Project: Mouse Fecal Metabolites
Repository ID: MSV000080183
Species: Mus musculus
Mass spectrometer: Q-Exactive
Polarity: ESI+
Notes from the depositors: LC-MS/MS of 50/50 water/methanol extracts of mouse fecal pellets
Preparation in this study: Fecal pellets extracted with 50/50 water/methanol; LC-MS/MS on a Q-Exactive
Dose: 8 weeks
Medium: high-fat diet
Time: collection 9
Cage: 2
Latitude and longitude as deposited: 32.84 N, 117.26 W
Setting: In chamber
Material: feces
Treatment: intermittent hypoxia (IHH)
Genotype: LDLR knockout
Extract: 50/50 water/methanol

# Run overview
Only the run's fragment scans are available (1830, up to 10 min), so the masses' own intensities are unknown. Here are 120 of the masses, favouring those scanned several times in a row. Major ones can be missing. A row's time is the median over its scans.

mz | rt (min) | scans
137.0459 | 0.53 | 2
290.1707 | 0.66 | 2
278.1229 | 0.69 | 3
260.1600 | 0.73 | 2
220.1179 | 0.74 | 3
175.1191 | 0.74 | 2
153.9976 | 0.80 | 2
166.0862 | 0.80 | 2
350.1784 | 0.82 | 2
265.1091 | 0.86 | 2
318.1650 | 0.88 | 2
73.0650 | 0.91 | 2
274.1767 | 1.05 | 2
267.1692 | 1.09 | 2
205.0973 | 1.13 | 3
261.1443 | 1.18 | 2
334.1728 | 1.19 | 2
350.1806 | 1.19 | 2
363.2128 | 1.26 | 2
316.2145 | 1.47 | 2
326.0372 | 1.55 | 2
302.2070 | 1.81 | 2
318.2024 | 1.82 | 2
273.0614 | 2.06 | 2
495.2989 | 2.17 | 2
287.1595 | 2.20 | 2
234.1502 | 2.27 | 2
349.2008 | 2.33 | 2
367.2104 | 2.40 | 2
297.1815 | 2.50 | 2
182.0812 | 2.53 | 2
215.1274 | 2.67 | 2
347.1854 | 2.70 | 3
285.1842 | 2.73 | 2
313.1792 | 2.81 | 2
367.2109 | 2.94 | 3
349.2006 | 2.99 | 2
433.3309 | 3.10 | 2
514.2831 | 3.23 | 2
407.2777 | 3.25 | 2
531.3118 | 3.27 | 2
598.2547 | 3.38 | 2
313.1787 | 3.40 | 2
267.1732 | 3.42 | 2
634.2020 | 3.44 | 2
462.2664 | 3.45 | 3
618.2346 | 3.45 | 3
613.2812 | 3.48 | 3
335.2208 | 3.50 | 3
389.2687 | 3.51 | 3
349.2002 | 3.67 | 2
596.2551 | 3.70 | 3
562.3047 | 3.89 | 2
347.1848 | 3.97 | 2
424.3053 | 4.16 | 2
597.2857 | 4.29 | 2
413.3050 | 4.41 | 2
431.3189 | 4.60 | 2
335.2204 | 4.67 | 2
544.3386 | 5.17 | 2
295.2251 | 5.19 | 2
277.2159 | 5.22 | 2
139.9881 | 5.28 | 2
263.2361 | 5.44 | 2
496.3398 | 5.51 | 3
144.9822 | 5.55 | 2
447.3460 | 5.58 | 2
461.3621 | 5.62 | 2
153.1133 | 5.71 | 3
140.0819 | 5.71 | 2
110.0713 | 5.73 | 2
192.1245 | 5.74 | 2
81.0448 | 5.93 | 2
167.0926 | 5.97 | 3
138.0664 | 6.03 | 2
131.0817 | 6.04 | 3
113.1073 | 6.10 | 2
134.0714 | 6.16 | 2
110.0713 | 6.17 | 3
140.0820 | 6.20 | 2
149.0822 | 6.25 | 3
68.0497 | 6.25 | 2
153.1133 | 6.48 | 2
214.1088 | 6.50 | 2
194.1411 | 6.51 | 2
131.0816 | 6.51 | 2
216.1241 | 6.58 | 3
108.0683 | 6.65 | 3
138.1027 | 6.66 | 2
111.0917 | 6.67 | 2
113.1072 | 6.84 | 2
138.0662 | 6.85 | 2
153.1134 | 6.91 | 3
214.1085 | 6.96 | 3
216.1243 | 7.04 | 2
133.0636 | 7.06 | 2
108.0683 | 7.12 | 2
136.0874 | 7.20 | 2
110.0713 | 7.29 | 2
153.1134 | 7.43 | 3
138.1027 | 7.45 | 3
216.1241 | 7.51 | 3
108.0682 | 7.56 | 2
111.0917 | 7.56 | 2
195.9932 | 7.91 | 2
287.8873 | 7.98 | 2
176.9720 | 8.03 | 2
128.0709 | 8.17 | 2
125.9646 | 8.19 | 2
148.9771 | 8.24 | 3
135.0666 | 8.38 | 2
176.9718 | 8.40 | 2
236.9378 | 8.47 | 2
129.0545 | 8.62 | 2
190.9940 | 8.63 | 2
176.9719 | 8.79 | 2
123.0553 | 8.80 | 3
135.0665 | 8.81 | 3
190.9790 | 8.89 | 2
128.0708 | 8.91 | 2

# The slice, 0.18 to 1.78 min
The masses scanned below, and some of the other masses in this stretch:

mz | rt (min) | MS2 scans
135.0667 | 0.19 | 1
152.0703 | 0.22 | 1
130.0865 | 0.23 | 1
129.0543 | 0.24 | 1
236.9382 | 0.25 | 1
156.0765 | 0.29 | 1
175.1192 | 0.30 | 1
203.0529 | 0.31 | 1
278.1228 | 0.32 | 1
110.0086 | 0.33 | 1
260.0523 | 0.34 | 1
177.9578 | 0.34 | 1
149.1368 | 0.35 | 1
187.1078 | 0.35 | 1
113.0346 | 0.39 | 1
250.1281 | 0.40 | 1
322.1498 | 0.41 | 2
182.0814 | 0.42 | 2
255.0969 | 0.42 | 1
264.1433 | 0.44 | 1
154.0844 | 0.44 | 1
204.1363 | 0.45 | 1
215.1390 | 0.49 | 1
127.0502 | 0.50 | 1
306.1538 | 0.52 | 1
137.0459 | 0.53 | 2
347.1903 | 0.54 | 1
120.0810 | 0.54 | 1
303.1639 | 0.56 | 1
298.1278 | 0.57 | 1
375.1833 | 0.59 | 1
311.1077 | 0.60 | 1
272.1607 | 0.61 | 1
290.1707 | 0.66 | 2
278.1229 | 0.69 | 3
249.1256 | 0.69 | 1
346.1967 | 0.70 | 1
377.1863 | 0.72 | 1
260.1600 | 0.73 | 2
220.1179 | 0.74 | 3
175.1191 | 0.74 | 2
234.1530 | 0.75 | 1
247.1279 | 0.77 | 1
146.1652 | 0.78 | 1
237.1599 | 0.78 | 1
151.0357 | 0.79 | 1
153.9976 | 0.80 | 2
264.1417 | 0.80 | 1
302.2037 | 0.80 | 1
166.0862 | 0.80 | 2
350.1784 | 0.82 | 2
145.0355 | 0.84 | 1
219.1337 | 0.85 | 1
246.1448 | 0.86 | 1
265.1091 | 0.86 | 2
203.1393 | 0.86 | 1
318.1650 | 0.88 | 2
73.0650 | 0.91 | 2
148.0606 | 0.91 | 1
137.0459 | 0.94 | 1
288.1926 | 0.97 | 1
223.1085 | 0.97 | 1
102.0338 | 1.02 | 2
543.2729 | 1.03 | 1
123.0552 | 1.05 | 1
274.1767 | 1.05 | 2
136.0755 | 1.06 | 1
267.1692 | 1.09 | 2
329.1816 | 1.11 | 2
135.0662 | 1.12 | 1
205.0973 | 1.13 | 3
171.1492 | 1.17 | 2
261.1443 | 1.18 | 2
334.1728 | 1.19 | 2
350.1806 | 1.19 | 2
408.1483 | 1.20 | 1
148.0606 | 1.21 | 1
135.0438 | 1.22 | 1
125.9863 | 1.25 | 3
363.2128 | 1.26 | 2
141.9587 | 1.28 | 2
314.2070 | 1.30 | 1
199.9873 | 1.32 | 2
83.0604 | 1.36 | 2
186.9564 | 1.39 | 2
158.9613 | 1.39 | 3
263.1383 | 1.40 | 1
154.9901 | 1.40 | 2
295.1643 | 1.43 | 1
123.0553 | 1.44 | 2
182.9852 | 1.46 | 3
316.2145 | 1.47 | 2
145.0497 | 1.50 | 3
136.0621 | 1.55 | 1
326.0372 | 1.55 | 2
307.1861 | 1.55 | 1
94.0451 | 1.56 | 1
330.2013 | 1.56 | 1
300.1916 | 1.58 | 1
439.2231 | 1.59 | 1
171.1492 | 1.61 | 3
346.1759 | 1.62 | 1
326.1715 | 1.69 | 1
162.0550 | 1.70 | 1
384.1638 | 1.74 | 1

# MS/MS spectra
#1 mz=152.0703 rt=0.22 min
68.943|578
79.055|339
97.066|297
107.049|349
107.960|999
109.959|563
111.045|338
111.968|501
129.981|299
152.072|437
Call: Composition C8H10NO2+; not identified further. Much of the strong signal is not assigned to this ion.

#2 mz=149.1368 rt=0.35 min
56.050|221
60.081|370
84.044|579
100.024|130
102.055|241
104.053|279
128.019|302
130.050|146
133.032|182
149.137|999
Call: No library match. Formula: undetermined.

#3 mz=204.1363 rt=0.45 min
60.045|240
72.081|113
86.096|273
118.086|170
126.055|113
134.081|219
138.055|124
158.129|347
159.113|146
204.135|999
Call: C8H18N3O3+; most likely C8H17N3O3 as [M+H]+. No structure assigned. Estimated probability 0.76.
Fragment ions: 60.045 C2H6NO+; 72.081 C4H10N+; 86.096 C5H12N+; 118.086 C5H12NO2+ loss of C3H6N2O; 126.055 C6H8NO2+; 134.081 C5H12NO3+ loss of C3H6N2; 158.129 C7H16N3O+ loss of CH2O2; 159.113 C7H15N2O2+ loss of CH3NO; 204.135 precursor

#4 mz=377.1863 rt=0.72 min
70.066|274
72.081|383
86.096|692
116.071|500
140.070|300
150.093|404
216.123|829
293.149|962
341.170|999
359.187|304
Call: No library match. Formula: undetermined. Low-mass fragments fit 116.071 C5H10NO2+, 86.096 C5H12N+, 72.081 C4H10N+, 70.066 C4H8N+. Commonly read as 86.096 (leucine or isoleucine immonium), 70.066 (proline immonium), though other structures fit.

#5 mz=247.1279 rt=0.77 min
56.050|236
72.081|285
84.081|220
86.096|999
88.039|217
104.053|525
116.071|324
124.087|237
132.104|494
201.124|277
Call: Tentatively Asp-Ile, CCC(C)C(NC(=O)C(N)CC(=O)O)C(=O)O or a related isomer (C10H18N2O5, [M+H]+). Estimated probability 0.60.
Fragment ions: 56.050 C3H6N+; 72.081 C4H10N+; 84.081 C5H10N+; 86.096 C5H12N+; 88.039 C3H6NO2+; 116.071 C5H10NO2+; 201.124 C9H17N2O3+ loss of CH2O2

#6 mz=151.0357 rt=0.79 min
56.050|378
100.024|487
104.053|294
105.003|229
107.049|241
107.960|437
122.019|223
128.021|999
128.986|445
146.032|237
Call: Probably not a sample metabolite as such: magnesium adduct ion, MgC5H7N2O2+. This scan alone may not settle the call. Estimated probability 0.71.

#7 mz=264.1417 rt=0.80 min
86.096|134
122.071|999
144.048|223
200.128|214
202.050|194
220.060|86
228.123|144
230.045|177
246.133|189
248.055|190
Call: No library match. Formula: undetermined. Low-mass fragments fit 86.096 C5H12N+.

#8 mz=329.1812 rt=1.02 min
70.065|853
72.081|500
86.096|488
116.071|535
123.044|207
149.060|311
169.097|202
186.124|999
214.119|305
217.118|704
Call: Tentatively Asn-Val-Pro, CC(C)C(NC(=O)C(N)CC(N)=O)C(=O)N1CCCC1C(=O)O or a related isomer (C14H24N4O5, [M+H]+). Estimated probability 0.64.
Fragment ions: 70.065 C4H8N+; 72.081 C4H10N+; 86.096 C5H12N+; 116.071 C5H10NO2+; 123.044 C7H7O2+; 149.060 C9H9O2+; 169.097 C8H13N2O2+; 186.124 C8H16N3O2+; 214.119 C9H16N3O3+; 217.118 C9H17N2O4+

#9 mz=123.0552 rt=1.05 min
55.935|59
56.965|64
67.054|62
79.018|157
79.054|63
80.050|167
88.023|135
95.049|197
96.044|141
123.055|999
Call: C6H7N2O+; most likely C6H6N2O as [M+H]+. No structure assigned. Estimated probability 0.88.
Fragment ions: 67.054 C5H7+ loss of CN2O; 79.018 C5H3O+ loss of CH4N2; 80.050 C5H6N+ loss of HNCO; 96.044 C5H6NO+ loss of HCN; 123.055 precursor
Chance of each structure for C6H6N2O [M+H]+: Nicotinamide, NC(=O)c1cccnc1 36%; other 64%

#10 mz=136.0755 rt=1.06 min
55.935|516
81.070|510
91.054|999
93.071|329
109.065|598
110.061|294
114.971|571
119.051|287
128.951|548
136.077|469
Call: Ion formula probably C8H10NO+. Estimated probability 0.76.
Fragment ions: 81.070 C6H9+ loss of C2HNO; 91.054 C7H7+ loss of CH3NO; 93.071 C7H9+ loss of HNCO; 109.065 C7H9O+ loss of HCN; 110.061 C6H8NO+ loss of C2H2; 136.077 precursor

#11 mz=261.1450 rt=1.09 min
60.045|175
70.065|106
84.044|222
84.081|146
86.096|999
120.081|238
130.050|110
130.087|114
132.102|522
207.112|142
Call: Tentatively gamma-Glutamylleucine, CC(C)CC(NC(=O)CCC(N)C(=O)O)C(=O)O or a related isomer (C11H20N2O5, [M+H]+). Estimated probability 0.52.
Fragment ions: 60.045 C2H6NO+; 70.065 C4H8N+; 84.044 C4H6NO+; 84.081 C5H10N+; 86.096 C5H12N+; 120.081 C8H10N+; 130.050 C5H8NO3+; 130.087 C6H12NO2+; 132.102 C6H14NO2+; 207.112 C11H15N2O2+ loss of 3 H2O

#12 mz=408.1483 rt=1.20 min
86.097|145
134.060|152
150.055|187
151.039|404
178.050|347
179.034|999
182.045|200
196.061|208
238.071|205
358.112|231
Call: C16H26NO11+; most likely C16H25NO11 as [M+H]+. No structure assigned. Estimated probability 0.89. Class: Organooxygen compounds.
Fragment ions: 86.097 C5H12N+; 134.060 C8H8NO+; 150.055 C8H8NO2+; 151.039 C8H7O3+; 178.050 C9H8NO3+; 179.034 C9H7O4+; 182.045 C8H8NO4+; 196.061 C9H10NO4+; 358.112 C15H20NO9+
Chance of each structure for C16H25NO11 [M+H]+: COC1(C(=O)O)CC(O)C(NC(C)=O)C(C(OC(C)=O)C(O)COC(C)=O)O1 (in silico) 8%; COC1(C(=O)O)CC(OC(C)=O)C(NC(C)=O)C(C(O)C(O)COC(C)=O)O1 4%; other 88%

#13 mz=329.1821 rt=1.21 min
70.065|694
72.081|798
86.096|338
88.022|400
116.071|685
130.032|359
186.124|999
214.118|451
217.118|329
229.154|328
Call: Tentatively Asn-Val-Pro, CC(C)C(NC(=O)C(N)CC(N)=O)C(=O)N1CCCC1C(=O)O or a related isomer (C14H24N4O5, [M+H]+). Estimated probability 0.65. Class: Carboxylic acids and derivatives.
Fragment ions: 70.065 C4H8N+; 72.081 C4H10N+; 86.096 C5H12N+; 116.071 C5H10NO2+; 186.124 C8H16N3O2+; 214.118 C9H16N3O3+; 217.118 C9H17N2O4+; 229.154 C11H21N2O3+

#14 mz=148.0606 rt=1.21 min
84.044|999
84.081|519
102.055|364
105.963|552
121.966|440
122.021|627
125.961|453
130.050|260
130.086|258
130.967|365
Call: Likely glutamic acid, NC(CCC(=O)O)C(=O)O (C5H9NO4, [M+H]+). Much of the strong signal is not assigned to this ion.

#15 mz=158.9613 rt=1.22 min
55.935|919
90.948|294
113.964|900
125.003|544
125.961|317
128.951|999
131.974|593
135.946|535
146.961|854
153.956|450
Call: Reads as salt cluster ion. Estimated probability 0.80.

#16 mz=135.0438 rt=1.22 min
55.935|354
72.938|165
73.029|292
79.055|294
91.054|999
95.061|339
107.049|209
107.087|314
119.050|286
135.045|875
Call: C8H7O2+; most likely C8H6O2 as [M+H]+. No structure assigned.

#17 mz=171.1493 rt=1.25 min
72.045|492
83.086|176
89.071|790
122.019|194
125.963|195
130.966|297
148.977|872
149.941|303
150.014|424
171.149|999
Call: Composition C9H19N2O+; not identified further.

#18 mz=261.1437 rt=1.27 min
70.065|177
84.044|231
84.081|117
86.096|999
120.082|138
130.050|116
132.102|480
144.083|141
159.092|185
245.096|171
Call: Tentatively gamma-Glutamylleucine, CC(C)CC(NC(=O)CCC(N)C(=O)O)C(=O)O or a related isomer (C11H20N2O5, [M+H]+). Estimated probability 0.51.
Fragment ions: 70.065 C4H8N+; 84.044 C4H6NO+; 84.081 C5H10N+; 86.096 C5H12N+; 130.050 C5H8NO3+; 132.102 C6H14NO2+; 159.092 C10H11N2+

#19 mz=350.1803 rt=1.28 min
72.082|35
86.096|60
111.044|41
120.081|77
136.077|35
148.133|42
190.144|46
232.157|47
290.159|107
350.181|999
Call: Ion formula probably C15H28NO8+. Estimated probability 0.81.
Fragment ions: 72.082 C4H10N+; 86.096 C5H12N+; 111.044 C6H7O2+; 120.081 C8H10N+; 148.133 C7H18NO2+; 190.144 C9H20NO3+; 290.159 C13H24NO6+ loss of C2H4O2; 350.181 precursor

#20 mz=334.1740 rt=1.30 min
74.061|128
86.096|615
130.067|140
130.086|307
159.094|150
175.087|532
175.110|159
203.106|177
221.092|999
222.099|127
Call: Ion formula probably C17H24N3O4+. This scan alone may not settle the call. Estimated probability 0.71.
Fragment ions: 74.061 C3H8NO+; 86.096 C5H12N+; 130.086 C6H12NO2+; 175.087 C10H11N2O+; 175.110 C10H13N3+•; 203.106 C13H15O2+; 221.092 C11H13N2O3+; 222.099 C11H14N2O3+•
Chance of each structure for C17H23N3O4 [M+H]+: CC(C)CC(NC(=O)C(N)CC1C(=O)Nc2ccccc21)C(=O)O 9%; CC(C)CC(N)C(=O)NC(CC1C(=O)Nc2ccccc21)C(=O)O (in silico) 5%; other 86%

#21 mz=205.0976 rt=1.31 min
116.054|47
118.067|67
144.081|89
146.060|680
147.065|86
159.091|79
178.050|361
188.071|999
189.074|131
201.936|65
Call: Likely Tryptophan, NC(Cc1c[nH]c2ccccc12)C(=O)O (C11H12N2O2, [M+H]+). This scan alone may not settle the call. Estimated probability 0.74.
Fragment ions: 144.081 C10H10N+ loss of CH3NO2; 146.060 C9H8NO+ loss of C2H5NO; 159.091 C10H11N2+ tryptophan immonium; 188.071 C11H10NO2+ loss of NH3
Chance of each structure for C11H12N2O2 [M+H]+: Tryptophan, NC(Cc1c[nH]c2ccccc12)C(=O)O 74%; 2-(1H-indol-3-ylmethylamino)acetic acid, O=C(O)CNCc1c[nH]c2ccccc12 9%; other 17%

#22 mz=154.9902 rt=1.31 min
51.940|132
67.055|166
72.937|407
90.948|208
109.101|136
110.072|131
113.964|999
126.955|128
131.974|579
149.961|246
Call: Reads as inorganic or metal-containing ion. Estimated probability 0.80.

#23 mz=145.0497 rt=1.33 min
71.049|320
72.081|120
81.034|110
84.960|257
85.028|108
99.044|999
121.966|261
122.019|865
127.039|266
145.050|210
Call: Ion formula probably C6H9O4+. Estimated probability 0.88.
Fragment ions: 71.049 C4H7O+ loss of C2H2O3; 81.034 C5H5O+ loss of CH2O2 + H2O; 85.028 C4H5O2+ loss of C2H4O2; 99.044 C5H7O2+ loss of CH2O2; 127.039 C6H7O3+ loss of H2O; 145.050 precursor

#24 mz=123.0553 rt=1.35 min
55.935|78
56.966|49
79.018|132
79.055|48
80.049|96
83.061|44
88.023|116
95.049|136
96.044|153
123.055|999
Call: C6H7N2O+; most likely C6H6N2O as [M+H]+. No structure assigned.

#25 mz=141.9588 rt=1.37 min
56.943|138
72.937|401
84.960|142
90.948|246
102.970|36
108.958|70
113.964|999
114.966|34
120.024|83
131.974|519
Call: Reads as inorganic or metal-containing ion. Estimated probability 0.80.

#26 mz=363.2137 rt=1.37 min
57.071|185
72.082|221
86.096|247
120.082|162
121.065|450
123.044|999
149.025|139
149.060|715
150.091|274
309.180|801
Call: C16H31N2O7+; most likely C16H30N2O7 as [M+H]+. No structure assigned. This scan alone may not settle the call. Estimated probability 0.76.
Fragment ions: 57.071 C4H9+; 72.082 C4H10N+; 86.096 C5H12N+; 121.065 C8H9O+; 123.044 C7H7O2+; 149.060 C9H9O2+; 150.091 C9H12NO+; 309.180 C16H25N2O4+ loss of 3 H2O

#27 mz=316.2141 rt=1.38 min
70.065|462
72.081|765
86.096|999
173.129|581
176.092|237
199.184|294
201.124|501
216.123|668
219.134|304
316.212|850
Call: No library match. Formula: undetermined. Low-mass fragments fit 86.096 C5H12N+, 72.081 C4H10N+, 70.065 C4H8N+. Commonly read as 86.096 (leucine or isoleucine immonium), 70.065 (proline immonium), though other structures fit.

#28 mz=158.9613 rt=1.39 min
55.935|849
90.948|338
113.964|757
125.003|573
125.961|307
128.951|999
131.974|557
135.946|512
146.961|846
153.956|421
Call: Reads as salt cluster ion. Estimated probability 0.80.

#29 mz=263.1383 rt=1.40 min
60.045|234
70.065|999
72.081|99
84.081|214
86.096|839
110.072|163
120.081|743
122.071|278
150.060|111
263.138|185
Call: Tentatively Prolylyphenylalanine, O=C(O)C(Cc1ccccc1)NC(=O)C1CCCN1 or a related isomer (C14H18N2O3, [M+H]+). Estimated probability 0.68.
Fragment ions: 60.045 C2H6NO+; 70.065 C4H8N+; 72.081 C4H10N+; 84.081 C5H10N+; 86.096 C5H12N+; 120.081 C8H10N+; 263.138 precursor

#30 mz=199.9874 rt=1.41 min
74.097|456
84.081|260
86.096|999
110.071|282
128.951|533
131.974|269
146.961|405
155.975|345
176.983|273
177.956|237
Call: Probably not a sample metabolite as such: iron adduct ion, FeC5H8N2O3+. This scan alone may not settle the call. Estimated probability 0.93.

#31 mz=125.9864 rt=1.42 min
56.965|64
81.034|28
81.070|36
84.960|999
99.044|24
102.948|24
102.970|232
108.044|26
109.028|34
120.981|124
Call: Probably not a sample metabolite as such: calcium adduct ion, CaC3H4NO2+. Estimated probability 0.65.

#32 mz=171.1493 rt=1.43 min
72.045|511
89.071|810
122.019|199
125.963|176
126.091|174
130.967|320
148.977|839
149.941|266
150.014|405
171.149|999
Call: Composition C9H19N2O+; not identified further.

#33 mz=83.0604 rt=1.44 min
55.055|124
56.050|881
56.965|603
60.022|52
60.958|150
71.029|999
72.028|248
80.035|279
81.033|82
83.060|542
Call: Ion formula probably C4H7N2+. This spectrum alone may not be enough to confirm it. Much of the strong signal is not assigned to this ion.

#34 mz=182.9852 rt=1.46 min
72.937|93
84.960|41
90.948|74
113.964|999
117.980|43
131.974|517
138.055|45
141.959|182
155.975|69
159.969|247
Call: Reads as inorganic or metal-containing ion. Estimated probability 0.80.

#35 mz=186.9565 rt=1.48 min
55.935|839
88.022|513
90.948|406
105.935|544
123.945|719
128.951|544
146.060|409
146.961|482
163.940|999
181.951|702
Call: Reads as inorganic or metal-containing ion. Estimated probability 0.80.

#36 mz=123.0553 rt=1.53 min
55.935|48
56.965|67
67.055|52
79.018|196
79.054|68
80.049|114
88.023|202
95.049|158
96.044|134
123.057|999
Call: C6H7N2O+; most likely C6H6N2O as [M+H]+. No structure assigned.

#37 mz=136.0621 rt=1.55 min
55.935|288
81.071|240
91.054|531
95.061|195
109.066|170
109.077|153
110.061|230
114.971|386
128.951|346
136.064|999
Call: Ion formula probably C5H6N5+. This spectrum alone may not be enough to confirm it. Much of the strong signal is not assigned to this ion.

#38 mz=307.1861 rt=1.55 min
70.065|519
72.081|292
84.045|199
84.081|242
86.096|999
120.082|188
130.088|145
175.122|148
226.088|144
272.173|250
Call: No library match. Formula candidates: C13H27N2O6+, score 0.16. Low-mass fragments fit 86.096 C5H12N+, 84.081 C5H10N+, 84.045 C4H6NO+, 72.081 C4H10N+, 70.065 C4H8N+. Commonly read as 86.096 (leucine or isoleucine immonium), 84.081 (lysine or pipecolate immonium), 84.045 (glutamate or glutamine fragment), though other structures fit.

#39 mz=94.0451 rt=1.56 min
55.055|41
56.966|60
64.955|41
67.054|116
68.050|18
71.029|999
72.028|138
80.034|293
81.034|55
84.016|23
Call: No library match. Formula: undetermined.

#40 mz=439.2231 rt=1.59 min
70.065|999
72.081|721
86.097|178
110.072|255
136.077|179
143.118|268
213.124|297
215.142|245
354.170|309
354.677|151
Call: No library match. Formula: undetermined. Low-mass fragments fit 86.097 C5H12N+, 72.081 C4H10N+, 70.065 C4H8N+. Commonly read as 86.097 (leucine or isoleucine immonium), 70.065 (proline immonium), though other structures fit.

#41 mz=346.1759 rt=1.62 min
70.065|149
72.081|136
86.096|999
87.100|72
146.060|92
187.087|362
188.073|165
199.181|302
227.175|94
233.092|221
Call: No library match. Formula: undetermined. Low-mass fragments fit 86.096 C5H12N+, 72.081 C4H10N+, 70.065 C4H8N+. Commonly read as 86.096 (leucine or isoleucine immonium), though other structures fit.

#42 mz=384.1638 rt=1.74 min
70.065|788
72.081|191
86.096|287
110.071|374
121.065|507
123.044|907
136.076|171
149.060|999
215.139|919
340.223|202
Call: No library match. Formula: undetermined. Low-mass fragments fit 86.096 C5H12N+, 72.081 C4H10N+, 70.065 C4H8N+. Commonly read as 86.096 (leucine or isoleucine immonium), 70.065 (proline immonium), though other structures fit.

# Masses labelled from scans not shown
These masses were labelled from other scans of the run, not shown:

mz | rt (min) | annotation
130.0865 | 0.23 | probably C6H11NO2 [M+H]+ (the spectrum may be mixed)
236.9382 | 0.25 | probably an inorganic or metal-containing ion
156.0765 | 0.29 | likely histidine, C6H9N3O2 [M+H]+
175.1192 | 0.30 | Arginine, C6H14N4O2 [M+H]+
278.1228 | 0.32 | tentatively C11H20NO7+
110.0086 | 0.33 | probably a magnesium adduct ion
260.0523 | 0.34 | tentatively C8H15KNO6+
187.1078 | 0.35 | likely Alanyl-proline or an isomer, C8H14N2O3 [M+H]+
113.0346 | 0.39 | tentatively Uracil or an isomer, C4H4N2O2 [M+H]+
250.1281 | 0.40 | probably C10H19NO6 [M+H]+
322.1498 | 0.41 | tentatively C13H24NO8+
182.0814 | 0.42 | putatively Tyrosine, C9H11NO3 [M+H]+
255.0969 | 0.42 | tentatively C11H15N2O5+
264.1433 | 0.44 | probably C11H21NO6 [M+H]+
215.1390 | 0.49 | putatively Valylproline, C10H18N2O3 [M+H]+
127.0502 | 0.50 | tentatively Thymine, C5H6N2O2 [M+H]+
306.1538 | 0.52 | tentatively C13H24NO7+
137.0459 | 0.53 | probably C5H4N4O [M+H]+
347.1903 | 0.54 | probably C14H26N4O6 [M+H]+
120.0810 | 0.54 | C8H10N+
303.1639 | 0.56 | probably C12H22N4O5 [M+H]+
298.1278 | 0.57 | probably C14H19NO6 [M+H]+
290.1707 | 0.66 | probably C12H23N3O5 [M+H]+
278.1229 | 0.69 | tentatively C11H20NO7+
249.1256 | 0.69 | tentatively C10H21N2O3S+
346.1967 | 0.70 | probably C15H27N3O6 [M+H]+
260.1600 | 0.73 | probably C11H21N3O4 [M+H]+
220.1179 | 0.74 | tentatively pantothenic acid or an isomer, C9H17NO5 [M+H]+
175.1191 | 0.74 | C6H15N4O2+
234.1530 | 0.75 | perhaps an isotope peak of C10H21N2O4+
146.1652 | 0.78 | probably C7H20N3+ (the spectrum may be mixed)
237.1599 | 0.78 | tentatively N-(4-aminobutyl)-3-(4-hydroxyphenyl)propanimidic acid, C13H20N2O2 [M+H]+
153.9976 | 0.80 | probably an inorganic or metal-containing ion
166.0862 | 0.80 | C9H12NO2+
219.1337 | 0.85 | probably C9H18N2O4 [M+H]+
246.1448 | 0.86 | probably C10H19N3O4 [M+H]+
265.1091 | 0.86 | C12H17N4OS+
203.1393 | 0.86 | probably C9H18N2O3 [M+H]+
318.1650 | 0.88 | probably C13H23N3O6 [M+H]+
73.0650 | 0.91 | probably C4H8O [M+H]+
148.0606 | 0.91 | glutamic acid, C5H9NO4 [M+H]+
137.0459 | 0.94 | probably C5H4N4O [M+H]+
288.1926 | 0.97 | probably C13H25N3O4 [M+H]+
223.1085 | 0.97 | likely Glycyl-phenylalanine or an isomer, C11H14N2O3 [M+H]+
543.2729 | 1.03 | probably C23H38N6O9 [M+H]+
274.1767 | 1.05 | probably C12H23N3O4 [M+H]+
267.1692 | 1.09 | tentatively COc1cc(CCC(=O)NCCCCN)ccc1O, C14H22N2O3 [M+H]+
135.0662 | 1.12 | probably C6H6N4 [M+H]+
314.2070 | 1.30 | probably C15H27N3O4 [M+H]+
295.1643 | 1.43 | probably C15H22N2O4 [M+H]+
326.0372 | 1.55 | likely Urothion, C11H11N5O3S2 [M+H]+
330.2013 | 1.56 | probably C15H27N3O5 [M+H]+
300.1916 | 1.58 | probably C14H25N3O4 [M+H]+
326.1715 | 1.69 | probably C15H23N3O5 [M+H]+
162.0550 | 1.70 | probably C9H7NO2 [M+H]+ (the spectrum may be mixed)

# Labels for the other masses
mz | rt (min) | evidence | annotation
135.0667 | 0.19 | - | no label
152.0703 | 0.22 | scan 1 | probably C8H10NO2+ (the spectrum may be mixed)
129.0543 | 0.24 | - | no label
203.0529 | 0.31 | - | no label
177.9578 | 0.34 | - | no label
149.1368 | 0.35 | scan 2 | no label
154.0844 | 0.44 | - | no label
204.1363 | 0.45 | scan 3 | probably C8H17N3O3 [M+H]+
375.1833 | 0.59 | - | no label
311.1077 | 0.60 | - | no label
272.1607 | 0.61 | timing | probably [M+H-H2O]+ of the molecule that gives 290.1707 (C12H23N3O5)
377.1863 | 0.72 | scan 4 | no label
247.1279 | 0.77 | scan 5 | tentatively Asp-Ile or an isomer, C10H18N2O5 [M+H]+
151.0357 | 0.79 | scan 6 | probably a magnesium adduct ion
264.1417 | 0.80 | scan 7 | no label
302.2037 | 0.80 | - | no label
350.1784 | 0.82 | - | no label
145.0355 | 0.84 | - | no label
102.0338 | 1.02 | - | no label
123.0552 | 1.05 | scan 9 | probably C6H6N2O [M+H]+
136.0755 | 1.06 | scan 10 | tentatively C8H10NO+
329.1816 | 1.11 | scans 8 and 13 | tentatively Asn-Val-Pro or an isomer, C14H24N4O5 [M+H]+
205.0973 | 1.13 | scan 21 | likely Tryptophan, C11H12N2O2 [M+H]+
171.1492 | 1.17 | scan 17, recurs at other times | probably C9H19N2O+ (perhaps background, or a peak's tail)
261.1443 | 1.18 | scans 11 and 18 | tentatively gamma-Glutamylleucine or an isomer, C11H20N2O5 [M+H]+
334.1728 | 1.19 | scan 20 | tentatively C17H24N3O4+
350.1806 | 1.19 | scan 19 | tentatively C15H28NO8+
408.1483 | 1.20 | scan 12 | probably C16H25NO11 [M+H]+
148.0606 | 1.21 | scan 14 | likely glutamic acid, C5H9NO4 [M+H]+ (the spectrum may be mixed)
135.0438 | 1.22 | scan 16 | probably C8H6O2 [M+H]+
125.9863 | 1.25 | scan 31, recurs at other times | probably a calcium adduct ion (perhaps background, or a peak's tail)
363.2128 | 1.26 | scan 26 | probably C16H30N2O7 [M+H]+
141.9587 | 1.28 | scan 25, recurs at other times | probably an inorganic or metal-containing ion (perhaps background, or a peak's tail)
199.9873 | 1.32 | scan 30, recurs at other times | probably an iron adduct ion (perhaps background, or a peak's tail)
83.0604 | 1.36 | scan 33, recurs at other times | tentatively C4H7N2+ (the spectrum may be mixed) (perhaps background, or a peak's tail)
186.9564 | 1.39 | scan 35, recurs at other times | probably an inorganic or metal-containing ion (perhaps background, or a peak's tail)
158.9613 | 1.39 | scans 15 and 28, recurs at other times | probably a salt cluster ion (perhaps background, or a peak's tail)
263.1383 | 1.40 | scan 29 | tentatively Prolylyphenylalanine or an isomer, C14H18N2O3 [M+H]+
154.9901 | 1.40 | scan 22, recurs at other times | probably an inorganic or metal-containing ion (perhaps background, or a peak's tail)
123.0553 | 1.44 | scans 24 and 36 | probably C6H6N2O [M+H]+
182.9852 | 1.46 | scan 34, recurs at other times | probably an inorganic or metal-containing ion (perhaps background, or a peak's tail)
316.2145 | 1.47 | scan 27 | no label
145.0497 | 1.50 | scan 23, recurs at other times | tentatively C6H9O4+ (perhaps background, or a peak's tail)
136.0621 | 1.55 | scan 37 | tentatively C5H6N5+ (the spectrum may be mixed)
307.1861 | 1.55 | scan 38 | no label
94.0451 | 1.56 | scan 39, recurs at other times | no label (perhaps background, or a peak's tail)
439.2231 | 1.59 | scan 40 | no label
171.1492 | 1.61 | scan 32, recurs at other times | probably C9H19N2O+ (perhaps background, or a peak's tail)
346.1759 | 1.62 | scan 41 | no label
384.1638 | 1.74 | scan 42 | no label

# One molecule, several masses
- At 0.66 min, 2 masses probably come from one molecule, C12H23N3O5: 290.1707 [M+H]+ and 272.1607 [M+H-H2O]+.